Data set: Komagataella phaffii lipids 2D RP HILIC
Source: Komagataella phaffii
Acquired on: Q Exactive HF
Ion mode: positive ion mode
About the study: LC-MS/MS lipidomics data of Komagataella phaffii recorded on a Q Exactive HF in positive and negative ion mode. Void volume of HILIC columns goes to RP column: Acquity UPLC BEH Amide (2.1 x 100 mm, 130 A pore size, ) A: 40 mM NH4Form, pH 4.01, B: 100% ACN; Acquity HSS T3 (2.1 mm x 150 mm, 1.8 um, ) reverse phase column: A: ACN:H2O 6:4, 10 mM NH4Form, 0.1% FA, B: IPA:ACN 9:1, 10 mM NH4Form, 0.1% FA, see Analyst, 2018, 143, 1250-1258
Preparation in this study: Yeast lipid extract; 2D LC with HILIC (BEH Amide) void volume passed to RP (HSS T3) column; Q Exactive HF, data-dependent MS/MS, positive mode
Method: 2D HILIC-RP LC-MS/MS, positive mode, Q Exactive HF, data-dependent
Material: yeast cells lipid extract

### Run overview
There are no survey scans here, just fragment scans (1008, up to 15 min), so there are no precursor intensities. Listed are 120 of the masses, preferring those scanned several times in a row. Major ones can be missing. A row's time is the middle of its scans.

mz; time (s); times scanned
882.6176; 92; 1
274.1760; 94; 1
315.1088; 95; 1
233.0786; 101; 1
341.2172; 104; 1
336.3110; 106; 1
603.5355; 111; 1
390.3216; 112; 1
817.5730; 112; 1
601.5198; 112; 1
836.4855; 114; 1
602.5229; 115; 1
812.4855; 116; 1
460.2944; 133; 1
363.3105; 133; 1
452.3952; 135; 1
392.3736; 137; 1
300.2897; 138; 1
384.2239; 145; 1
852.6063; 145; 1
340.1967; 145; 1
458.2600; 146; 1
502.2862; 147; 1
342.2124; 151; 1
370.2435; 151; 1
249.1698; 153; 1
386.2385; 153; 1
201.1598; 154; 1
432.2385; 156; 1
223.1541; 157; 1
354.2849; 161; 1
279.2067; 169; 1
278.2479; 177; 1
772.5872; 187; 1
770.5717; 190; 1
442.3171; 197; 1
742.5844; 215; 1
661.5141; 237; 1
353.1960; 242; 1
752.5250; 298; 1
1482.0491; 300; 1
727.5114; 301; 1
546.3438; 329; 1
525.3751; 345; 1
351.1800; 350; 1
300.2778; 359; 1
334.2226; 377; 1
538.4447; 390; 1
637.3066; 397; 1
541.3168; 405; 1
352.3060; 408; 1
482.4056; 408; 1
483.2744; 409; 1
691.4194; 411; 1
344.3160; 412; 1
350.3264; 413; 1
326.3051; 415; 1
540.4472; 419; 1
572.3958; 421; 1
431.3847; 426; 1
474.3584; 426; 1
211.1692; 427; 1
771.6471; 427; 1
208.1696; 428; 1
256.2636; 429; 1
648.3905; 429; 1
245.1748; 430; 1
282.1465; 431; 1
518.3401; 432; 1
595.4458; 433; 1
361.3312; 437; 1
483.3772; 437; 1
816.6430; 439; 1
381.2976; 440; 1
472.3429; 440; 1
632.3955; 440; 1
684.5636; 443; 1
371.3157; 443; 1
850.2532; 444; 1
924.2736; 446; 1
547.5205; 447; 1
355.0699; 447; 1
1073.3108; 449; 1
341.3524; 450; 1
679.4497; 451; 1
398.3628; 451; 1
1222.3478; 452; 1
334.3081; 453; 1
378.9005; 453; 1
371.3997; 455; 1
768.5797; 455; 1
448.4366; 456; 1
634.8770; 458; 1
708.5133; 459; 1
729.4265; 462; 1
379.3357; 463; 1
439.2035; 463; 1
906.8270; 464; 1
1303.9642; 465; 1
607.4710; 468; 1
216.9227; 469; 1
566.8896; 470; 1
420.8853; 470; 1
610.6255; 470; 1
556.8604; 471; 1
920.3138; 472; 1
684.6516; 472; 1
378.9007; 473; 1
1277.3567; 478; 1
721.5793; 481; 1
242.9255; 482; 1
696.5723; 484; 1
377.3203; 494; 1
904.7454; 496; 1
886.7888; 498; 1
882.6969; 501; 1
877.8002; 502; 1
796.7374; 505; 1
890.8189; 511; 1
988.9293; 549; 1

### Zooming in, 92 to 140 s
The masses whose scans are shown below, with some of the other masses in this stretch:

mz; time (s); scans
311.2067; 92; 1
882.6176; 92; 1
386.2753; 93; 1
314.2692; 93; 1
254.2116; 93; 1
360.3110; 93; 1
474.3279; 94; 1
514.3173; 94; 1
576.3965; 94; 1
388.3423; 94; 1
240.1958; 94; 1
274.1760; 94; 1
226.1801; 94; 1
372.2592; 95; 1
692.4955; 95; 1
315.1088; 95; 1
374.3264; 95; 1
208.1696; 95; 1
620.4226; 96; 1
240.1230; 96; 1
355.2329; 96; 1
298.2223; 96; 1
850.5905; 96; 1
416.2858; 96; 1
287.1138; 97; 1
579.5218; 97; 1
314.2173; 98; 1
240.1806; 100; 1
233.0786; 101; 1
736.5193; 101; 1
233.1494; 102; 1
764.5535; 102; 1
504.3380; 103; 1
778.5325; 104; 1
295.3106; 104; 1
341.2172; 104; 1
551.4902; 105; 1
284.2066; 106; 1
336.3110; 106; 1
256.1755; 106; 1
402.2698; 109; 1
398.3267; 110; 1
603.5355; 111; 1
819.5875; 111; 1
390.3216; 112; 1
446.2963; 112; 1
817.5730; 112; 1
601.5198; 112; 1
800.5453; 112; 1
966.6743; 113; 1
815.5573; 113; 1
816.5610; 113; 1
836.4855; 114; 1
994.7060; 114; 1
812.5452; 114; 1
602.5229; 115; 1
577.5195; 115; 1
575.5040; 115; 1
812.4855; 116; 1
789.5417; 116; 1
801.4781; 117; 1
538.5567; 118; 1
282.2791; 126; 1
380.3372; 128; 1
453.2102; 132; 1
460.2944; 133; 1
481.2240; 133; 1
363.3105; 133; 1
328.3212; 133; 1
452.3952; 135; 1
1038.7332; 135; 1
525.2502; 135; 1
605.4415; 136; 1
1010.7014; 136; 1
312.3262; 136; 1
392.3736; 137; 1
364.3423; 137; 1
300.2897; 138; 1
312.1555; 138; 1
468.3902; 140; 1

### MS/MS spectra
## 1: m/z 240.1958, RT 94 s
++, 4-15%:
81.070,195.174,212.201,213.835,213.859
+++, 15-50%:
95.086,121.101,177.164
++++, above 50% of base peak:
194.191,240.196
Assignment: Composition C14H26NO2+; not identified further.
Structure candidates, most likely first:
14-amino-14-oxotetradecanoic acid, NC(=O)CCCCCCCCCCCCC(=O)O as [M+H-H2O]+ (in silico) 0.11
azacyclopentadecane-2,15-dione, O=C1CCCCCCCCCCCCC(=O)N1 as [M+H]+ 0.09
13-cyanotridecanoic acid, N#CCCCCCCCCCCCCC(=O)O as [M+H]+ 0.05
other 0.75
Peak assignments:
m/z 81.070 C6H9+
m/z 95.086 C7H11+
m/z 121.101 C9H13+
m/z 177.164 C13H21+ loss of CH5NO2
m/z 194.191 C13H24N+ loss of CH2O2
m/z 195.174 C13H23O+ loss of CH3NO
m/z 212.201 C13H26NO+ loss of CO
m/z 240.196 precursor

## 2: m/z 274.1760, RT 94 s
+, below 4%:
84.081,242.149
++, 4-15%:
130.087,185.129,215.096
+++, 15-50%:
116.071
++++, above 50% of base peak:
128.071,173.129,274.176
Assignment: Ion formula probably C12H24N3O4+.
Peak assignments:
m/z 116.071 C5H10NO2+
m/z 128.071 C6H10NO2+
m/z 130.087 C6H12NO2+
m/z 173.129 C8H17N2O2+
m/z 185.129 C9H17N2O2+ loss of C3H7NO2
m/z 274.176 precursor

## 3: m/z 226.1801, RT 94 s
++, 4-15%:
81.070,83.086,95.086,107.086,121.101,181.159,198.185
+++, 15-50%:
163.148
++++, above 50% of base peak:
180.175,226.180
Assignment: Composition C13H24NO2+; not identified further.
Peak assignments:
m/z 81.070 C6H9+
m/z 83.086 C6H11+
m/z 95.086 C7H11+
m/z 107.086 C8H11+
m/z 121.101 C9H13+
m/z 163.148 C12H19+ loss of CH5NO2
m/z 180.175 C12H22N+ loss of CH2O2
m/z 181.159 C12H21O+ loss of CH3NO
m/z 198.185 C12H24NO+ loss of CO
m/z 226.180 precursor

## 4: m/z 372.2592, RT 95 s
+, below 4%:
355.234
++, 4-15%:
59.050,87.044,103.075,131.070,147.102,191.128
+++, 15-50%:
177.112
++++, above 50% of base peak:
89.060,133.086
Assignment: Ion C16H38NO8+, likely [M+NH4]+ of C16H34O8; structure open. Likely class: Organooxygen compounds.
Peak assignments:
m/z 59.050 C3H7O+
m/z 87.044 C4H7O2+
m/z 89.060 C4H9O2+
m/z 103.075 C5H11O2+
m/z 131.070 C6H11O3+
m/z 133.086 C6H13O3+
m/z 147.102 C7H15O3+
m/z 177.112 C8H17O4+
m/z 191.128 C9H19O4+

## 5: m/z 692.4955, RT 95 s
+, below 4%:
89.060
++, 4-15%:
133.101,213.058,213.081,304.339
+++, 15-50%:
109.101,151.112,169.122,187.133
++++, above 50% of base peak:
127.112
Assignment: Small ions: 169.122 C10H17O2+, 151.112 C10H15O+, 133.101 C10H13+, 127.112 C8H15O+, 109.101 C8H13+.

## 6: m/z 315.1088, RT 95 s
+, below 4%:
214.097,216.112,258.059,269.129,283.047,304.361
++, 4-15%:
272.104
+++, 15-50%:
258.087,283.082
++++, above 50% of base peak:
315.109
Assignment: Ion C15H15N4O4+, likely [M+H]+ of C15H14N4O4; structure open. Likely class: Pteridines and derivatives.
Peak assignments:
m/z 214.097 C12H12N3O+
m/z 258.087 C13H12N3O3+ loss of C2H3NO
m/z 272.104 C14H14N3O3+ loss of HNCO
m/z 283.082 C14H11N4O3+ loss of CH4O
m/z 315.109 precursor

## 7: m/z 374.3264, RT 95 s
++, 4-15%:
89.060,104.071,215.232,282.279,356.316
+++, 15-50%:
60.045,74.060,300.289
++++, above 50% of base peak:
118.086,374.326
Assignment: Composition C21H44NO4+; not identified further.
Peak assignments:
m/z 60.045 C2H6NO+
m/z 74.060 C3H8NO+
m/z 104.071 C4H10NO2+
m/z 118.086 C5H12NO2+
m/z 282.279 C18H36NO+ loss of C3H8O3
m/z 300.289 C18H38NO2+ loss of C3H6O2
m/z 356.316 C21H42NO3+ loss of H2O
m/z 374.326 precursor

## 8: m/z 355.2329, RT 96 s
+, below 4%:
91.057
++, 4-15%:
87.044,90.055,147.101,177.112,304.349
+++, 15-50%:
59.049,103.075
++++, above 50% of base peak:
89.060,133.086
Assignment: Elutes with scan 4, and the two masses fit one molecule, C16H34O8, as [M+NH4]+ there and [M+H]+ here. So this ion is probably C16H35O8+.
Structure candidates for C16H34O8 [M+H]+, most likely first:
COCCOCCOCCOCCOCCOCCOCCOC 0.23
COCCOCCOCCOCCOCCOCCOCCCO 0.05
other 0.72
Peak assignments:
m/z 59.049 C3H7O+
m/z 87.044 C4H7O2+
m/z 89.060 C4H9O2+
m/z 103.075 C5H11O2+
m/z 133.086 C6H13O3+
m/z 147.101 C7H15O3+
m/z 177.112 C8H17O4+

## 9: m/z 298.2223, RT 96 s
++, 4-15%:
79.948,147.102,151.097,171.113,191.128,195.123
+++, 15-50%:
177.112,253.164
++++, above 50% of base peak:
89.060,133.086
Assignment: Ion formula probably C13H32NO6+.
Peak assignments:
m/z 89.060 C4H9O2+
m/z 133.086 C6H13O3+
m/z 147.102 C7H15O3+
m/z 151.097 C6H15O4+
m/z 195.123 C8H19O5+
m/z 253.164 C11H25O6+ loss of C2H7N

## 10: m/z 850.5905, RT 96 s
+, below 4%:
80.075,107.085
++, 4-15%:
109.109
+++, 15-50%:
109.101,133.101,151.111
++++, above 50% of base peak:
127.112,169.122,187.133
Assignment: Ion C44H84NO14+, likely [M+NH4]+ of C44H80O14; structure open.
Structure candidates for C44H80O14 [M+NH4]+, most likely first:
CCCCCC(O)CC(O)CC(=O)OC(CCCCC)CC(O)CC(=O)OC(CCCCC)CC(O)CC(=O)OC(CCCCC)CC(CC(=O)OCC)OC(C)=O (in silico) 0.15
other 0.85
Peak assignments:
m/z 109.101 C8H13+
m/z 127.112 C8H15O+
m/z 133.101 C10H13+
m/z 151.111 C10H15O+
m/z 169.122 C10H17O2+
m/z 187.133 C10H19O3+

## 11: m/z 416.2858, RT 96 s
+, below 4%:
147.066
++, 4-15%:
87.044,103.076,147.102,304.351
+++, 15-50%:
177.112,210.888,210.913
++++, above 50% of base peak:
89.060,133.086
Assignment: Ion C18H42NO9+, likely [M+NH4]+ of C18H38O9; structure open. Likely class: Organooxygen compounds.
Structure candidates for C18H38O9 [M+NH4]+, most likely first:
3,6,9,12,15,18,21,24-octaoxahexacosan-1-ol, CCOCCOCCOCCOCCOCCOCCOCCOCCO 0.41
other 0.59
Peak assignments:
m/z 87.044 C4H7O2+
m/z 89.060 C4H9O2+
m/z 103.076 C5H11O2+
m/z 133.086 C6H13O3+
m/z 147.102 C7H15O3+
m/z 177.112 C8H17O4+

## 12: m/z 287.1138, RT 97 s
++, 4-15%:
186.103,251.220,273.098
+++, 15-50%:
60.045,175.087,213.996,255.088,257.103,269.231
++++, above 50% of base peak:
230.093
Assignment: Losses from the precursor: CH2O to 257.103, CH4O to 255.088. Formula candidates: C14H15N4O3+ 0.75. The first would be C14H14N4O3 as [M+H]+. If C14H15N4O3+: assigned ions: 273.098 C13H13N4O3+, 257.103 C13H13N4O2+, 255.088 C13H11N4O2+, 230.093 C12H12N3O2+, 186.103 C11H12N3+, 175.087 C10H11N2O+, 60.045 C2H6NO+.

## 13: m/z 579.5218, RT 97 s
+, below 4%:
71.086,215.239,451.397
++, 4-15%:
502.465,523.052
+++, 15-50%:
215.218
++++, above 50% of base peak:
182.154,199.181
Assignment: Formula candidates: C37H68N2NaO+ 0.33.

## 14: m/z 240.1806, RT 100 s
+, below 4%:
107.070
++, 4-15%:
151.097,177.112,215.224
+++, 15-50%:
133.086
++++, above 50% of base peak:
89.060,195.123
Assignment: Likely 3,6,9,12-Tetraoxatetradecan-1-ol, CCOCCOCCOCCOCCO (C10H22O5, [M+NH4]+). Likely class: Organooxygen compounds.
Structure candidates for C10H22O5 [M+NH4]+, most likely first:
3,6,9,12-Tetraoxatetradecan-1-ol, CCOCCOCCOCCOCCO 0.73
other 0.27
Peak assignments:
m/z 89.060 C4H9O2+
m/z 151.097 C6H15O4+ (piece *OCCOCCOCCO)
m/z 177.112 C8H17O4+
m/z 195.123 C8H19O5+ loss of C2H7N

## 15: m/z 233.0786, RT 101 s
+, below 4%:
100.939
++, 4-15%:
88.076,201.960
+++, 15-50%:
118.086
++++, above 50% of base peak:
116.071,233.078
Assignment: Small ions: 118.086 C5H12NO2+, 116.071 C5H10NO2+, 88.076 C4H10NO+.

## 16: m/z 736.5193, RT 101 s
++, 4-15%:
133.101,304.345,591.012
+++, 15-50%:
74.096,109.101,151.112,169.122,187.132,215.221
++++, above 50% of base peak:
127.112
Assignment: Small ions: 151.112 C10H15O+, 133.101 C10H13+, 109.101 C8H13+, 74.096 C4H12N+. Formula candidates: C36H75NNaO12+ 0.17; C38H74NO12+ 0.11.

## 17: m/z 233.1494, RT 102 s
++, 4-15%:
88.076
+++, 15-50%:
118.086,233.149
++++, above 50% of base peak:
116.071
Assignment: Ion C10H21N2O4+, likely [M+H]+ of C10H20N2O4; structure open.
Structure candidates for C10H20N2O4 [M+H]+, most likely first:
2-[bis(2-hydroxyethyl)amino]-1-morpholin-4-ylethanone, O=C(CN(CCO)CCO)N1CCOCC1 0.18
OCCN1CCOC1C1OCCN1CCO 0.05
other 0.77
Peak assignments:
m/z 88.076 C4H10NO+
m/z 116.071 C5H10NO2+
m/z 118.086 C5H12NO2+
m/z 233.149 precursor

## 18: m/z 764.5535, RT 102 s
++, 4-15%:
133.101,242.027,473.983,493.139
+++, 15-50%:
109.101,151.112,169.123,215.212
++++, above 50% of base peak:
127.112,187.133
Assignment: Small ions: 169.123 C10H17O2+, 133.101 C10H13+, 127.112 C8H15O+, 109.101 C8H13+.

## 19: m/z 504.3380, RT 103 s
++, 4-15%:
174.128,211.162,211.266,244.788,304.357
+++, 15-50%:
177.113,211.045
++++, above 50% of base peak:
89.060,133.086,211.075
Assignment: Ion C22H50NO11+, likely [M+NH4]+ of C22H46O11; structure open. Likely class: Organooxygen compounds.
Structure candidates for C22H46O11 [M+NH4]+, most likely first:
CCOCCOCCOCCOCCOCCOCCOCCOCCOCCOCCO 0.13
OCCOCCOCCOCCOCCCCOCCOCCOCCOCCOCCO 0.05
other 0.82
Peak assignments:
m/z 89.060 C4H9O2+
m/z 133.086 C6H13O3+
m/z 174.128 C12H16N+
m/z 177.113 C8H17O4+
m/z 211.045 C6H11O8+
m/z 211.075 C14H11O2+

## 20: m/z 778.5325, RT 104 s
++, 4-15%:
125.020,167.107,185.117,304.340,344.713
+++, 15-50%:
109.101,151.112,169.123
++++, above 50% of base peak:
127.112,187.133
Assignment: Small ions: 169.123 C10H17O2+, 151.112 C10H15O+, 127.112 C8H15O+, 109.101 C8H13+.

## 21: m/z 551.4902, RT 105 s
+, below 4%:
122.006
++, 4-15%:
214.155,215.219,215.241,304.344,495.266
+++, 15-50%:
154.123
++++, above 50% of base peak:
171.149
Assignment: Small ions: 154.123 C9H16NO+. Formula candidates: C32H63N4O3+ 0.26.

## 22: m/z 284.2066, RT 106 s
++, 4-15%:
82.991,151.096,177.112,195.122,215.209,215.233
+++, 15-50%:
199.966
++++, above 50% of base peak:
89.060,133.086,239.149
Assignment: [M+NH4]+ of C12H26O6; best candidate, uncertain: 3,6,9,12,15-Pentaoxaheptadecan-1-ol, CCOCCOCCOCCOCCOCCO.
Structure candidates for C12H26O6 [M+NH4]+, most likely first:
3,6,9,12,15-Pentaoxaheptadecan-1-ol, CCOCCOCCOCCOCCOCCO 0.53
other 0.47
Peak assignments:
m/z 89.060 C4H9O2+
m/z 133.086 C6H13O3+
m/z 151.096 C6H15O4+
m/z 239.149 C10H23O6+ loss of C2H7N

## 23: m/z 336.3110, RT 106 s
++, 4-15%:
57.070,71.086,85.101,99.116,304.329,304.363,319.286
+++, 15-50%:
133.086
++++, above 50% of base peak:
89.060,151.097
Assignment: Likely Triethylene Glycol Monododecyl Ether, CCCCCCCCCCCCOCCOCCOCCO or a close isomer (C18H38O4, [M+NH4]+). Likely class: Organooxygen compounds.
Peak assignments:
m/z 57.070 C4H9+
m/z 71.086 C5H11+
m/z 85.101 C6H13+
m/z 99.116 C7H15+
m/z 151.097 C6H15O4+

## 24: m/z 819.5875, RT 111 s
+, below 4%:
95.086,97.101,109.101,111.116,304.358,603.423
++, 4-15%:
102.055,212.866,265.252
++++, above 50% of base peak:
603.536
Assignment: A weak lead: PS 37:2, C43H80NO10P, [M+NH4]+. Another ion of the same compound would help confirm this.
Peak assignments:
m/z 102.055 C4H8NO2+
m/z 265.252 C18H33O+

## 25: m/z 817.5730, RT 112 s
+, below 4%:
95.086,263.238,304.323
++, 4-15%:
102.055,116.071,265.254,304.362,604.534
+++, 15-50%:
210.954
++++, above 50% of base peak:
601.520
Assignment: Small ions: 116.071 C5H10NO2+, 102.055 C4H8NO2+.

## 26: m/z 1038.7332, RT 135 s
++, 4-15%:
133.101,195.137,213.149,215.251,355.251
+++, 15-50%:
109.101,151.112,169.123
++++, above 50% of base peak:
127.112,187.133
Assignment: Small ions: 169.123 C10H17O2+, 151.112 C10H15O+, 133.101 C10H13+, 127.112 C8H15O+, 109.101 C8H13+.

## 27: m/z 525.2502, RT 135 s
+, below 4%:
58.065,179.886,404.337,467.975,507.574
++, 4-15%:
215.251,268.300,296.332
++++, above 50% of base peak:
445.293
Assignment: [M+K]+ of C22H46O9S; a weak lead is C12-alkyl-5-ethoxy-sulfate, CCCCCCCCCCCCOCCOCCOCCOCCOCCOS(=O)(=O)O or something close to it. Another ion of the same compound would help confirm this.
Peak assignments:
m/z 445.293 C22H46KO6+ loss of SO3

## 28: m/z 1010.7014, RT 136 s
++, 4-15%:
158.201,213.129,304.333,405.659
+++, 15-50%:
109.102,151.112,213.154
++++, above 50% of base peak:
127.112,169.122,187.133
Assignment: Small ions: 151.112 C10H15O+, 127.112 C8H15O+, 109.102 C8H13+.

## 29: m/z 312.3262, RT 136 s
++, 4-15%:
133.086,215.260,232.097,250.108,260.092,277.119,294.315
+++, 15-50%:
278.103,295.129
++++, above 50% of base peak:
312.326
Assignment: Losses from the precursor: H2O to 294.315.

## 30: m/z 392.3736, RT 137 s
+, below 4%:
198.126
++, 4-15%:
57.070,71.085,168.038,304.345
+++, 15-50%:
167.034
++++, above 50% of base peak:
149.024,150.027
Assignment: Ion formula probably C22H50NO4+. The call may need more than this one scan.

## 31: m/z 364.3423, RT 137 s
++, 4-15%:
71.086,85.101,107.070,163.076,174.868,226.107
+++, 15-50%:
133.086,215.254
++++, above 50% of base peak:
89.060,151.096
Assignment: Ion C20H46NO4+, likely [M+NH4]+ of C20H42O4; structure open. Likely class: Organooxygen compounds.
Structure candidates for C20H42O4 [M+NH4]+, most likely first:
2-[2-(2-tetradecoxyethoxy)ethoxy]ethanol, CCCCCCCCCCCCCCOCCOCCOCCO 0.59
other 0.41
Peak assignments:
m/z 71.086 C5H11+
m/z 85.101 C6H13+
m/z 107.070 C4H11O3+
m/z 151.096 C6H15O4+

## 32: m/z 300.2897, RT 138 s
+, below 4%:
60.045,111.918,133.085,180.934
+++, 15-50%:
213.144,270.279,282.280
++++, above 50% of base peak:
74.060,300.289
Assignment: Composition C18H38NO2+; not identified further.
Peak assignments:
m/z 74.060 C3H8NO+
m/z 270.279 C17H36NO+ loss of CH2O
m/z 282.280 C18H36NO+ loss of H2O
m/z 300.289 precursor

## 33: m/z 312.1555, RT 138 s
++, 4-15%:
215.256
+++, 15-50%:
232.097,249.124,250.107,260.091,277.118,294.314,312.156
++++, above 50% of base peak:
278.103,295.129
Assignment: Losses from the precursor: NH3 to 295.129, H2O + NH3 to 277.118. Formula candidates: C14H22N3O5+ 0.91. The first would be C14H21N3O5 as [M+H]+. If C14H22N3O5+: assigned product ions: 295.129 C14H19N2O5+, 277.118 C14H17N2O4+, 250.107 C13H16NO4+, 249.124 C13H17N2O3+, 232.097 C13H14NO3+.

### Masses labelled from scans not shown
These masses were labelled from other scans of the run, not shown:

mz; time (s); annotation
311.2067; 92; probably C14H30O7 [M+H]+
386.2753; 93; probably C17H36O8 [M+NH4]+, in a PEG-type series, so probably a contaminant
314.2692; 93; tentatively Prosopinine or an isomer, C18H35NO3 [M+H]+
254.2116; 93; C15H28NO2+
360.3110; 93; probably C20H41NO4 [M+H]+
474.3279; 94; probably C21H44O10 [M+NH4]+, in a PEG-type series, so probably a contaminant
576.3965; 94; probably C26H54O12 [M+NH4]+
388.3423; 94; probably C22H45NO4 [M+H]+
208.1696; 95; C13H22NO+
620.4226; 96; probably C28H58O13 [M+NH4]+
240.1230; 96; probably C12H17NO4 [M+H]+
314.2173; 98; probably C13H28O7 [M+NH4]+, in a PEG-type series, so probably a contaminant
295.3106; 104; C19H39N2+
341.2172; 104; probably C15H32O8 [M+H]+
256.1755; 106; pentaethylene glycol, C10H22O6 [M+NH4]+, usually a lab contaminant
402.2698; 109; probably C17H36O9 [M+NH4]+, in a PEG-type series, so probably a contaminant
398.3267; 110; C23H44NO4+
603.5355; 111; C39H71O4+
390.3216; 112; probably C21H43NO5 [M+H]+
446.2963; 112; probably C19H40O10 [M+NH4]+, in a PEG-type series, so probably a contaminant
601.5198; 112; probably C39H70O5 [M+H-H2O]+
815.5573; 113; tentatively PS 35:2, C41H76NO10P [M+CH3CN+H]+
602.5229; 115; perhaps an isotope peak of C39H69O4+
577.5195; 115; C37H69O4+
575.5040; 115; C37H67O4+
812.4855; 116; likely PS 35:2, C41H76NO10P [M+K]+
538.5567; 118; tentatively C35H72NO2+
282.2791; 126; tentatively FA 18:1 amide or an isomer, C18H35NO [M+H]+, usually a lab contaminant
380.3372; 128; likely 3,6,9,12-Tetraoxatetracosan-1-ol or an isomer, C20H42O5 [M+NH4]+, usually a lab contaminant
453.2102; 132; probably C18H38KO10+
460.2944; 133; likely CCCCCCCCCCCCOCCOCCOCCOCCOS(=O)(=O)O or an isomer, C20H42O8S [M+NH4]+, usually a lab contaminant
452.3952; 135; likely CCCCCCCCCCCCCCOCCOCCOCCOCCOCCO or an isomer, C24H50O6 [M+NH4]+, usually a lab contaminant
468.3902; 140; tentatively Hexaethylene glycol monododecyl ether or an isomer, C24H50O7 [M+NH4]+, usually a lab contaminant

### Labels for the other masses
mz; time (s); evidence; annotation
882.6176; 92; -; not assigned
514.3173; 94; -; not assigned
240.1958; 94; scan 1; C14H26NO2+
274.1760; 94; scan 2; tentatively C12H24N3O4+
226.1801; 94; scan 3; C13H24NO2+
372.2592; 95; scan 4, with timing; probably [M+NH4]+ of the molecule that gives 355.2329 (C16H34O8)
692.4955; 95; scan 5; not assigned
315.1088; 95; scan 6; probably C15H14N4O4 [M+H]+
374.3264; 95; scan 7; C21H44NO4+
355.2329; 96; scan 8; probably C16H34O8 [M+H]+
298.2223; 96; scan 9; tentatively C13H32NO6+
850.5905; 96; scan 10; probably C44H80O14 [M+NH4]+
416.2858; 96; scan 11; probably C18H38O9 [M+NH4]+, in a PEG-type series, so probably a contaminant
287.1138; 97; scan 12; not assigned
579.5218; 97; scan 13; not assigned
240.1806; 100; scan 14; likely 3,6,9,12-Tetraoxatetradecan-1-ol, C10H22O5 [M+NH4]+, usually a lab contaminant
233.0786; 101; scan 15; not assigned
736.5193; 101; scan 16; not assigned
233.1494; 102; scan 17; probably C10H20N2O4 [M+H]+
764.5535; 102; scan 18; not assigned
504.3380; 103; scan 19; probably C22H46O11 [M+NH4]+, in a PEG-type series, so probably a contaminant
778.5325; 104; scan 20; not assigned
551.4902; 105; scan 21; not assigned
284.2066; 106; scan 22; tentatively 3,6,9,12,15-Pentaoxaheptadecan-1-ol, C12H26O6 [M+NH4]+, usually a lab contaminant
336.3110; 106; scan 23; likely Triethylene Glycol Monododecyl Ether or an isomer, C18H38O4 [M+NH4]+, usually a lab contaminant
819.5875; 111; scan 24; tentatively PS 37:2, C43H80NO10P [M+NH4]+
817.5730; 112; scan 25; not assigned
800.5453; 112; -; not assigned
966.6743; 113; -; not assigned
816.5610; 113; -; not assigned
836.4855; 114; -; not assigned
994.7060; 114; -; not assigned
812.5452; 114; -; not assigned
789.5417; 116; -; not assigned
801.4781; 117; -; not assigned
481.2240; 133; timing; probably [M+K]+ of the molecule that gives 460.2944 (likely CCCCCCCCCCCCOCCOCCOCCOCCOS(=O)(=O)O or an isomer), usually a lab contaminant
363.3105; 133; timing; probably [M+H]+ of the molecule that gives 380.3372 (likely 3,6,9,12-Tetraoxatetracosan-1-ol or an isomer), usually a lab contaminant
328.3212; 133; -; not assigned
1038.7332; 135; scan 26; not assigned
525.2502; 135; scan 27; tentatively C12-alkyl-5-ethoxy-sulfate or an isomer, C22H46O9S [M+K]+, usually a lab contaminant
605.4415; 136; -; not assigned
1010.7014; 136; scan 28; not assigned
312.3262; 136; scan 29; not assigned
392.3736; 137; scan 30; tentatively C22H50NO4+
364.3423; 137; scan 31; probably C20H42O4 [M+NH4]+
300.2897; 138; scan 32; C18H38NO2+
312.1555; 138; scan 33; not assigned

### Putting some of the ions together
- At 96 s, 2 masses probably come from one molecule, C16H34O8: 355.2329 [M+H]+ and 372.2592 [M+NH4]+.
- At 128 s, 2 masses probably come from one molecule, likely 3,6,9,12-Tetraoxatetracosan-1-ol or an isomer (C20H42O5), usually a lab contaminant: 380.3372 [M+NH4]+ and 363.3105 [M+H]+.
- At 133 s, 2 masses probably come from one molecule, likely CCCCCCCCCCCCOCCOCCOCCOCCOS(=O)(=O)O or an isomer (C20H42O8S), usually a lab contaminant: 460.2944 [M+NH4]+ and 481.2240 [M+K]+.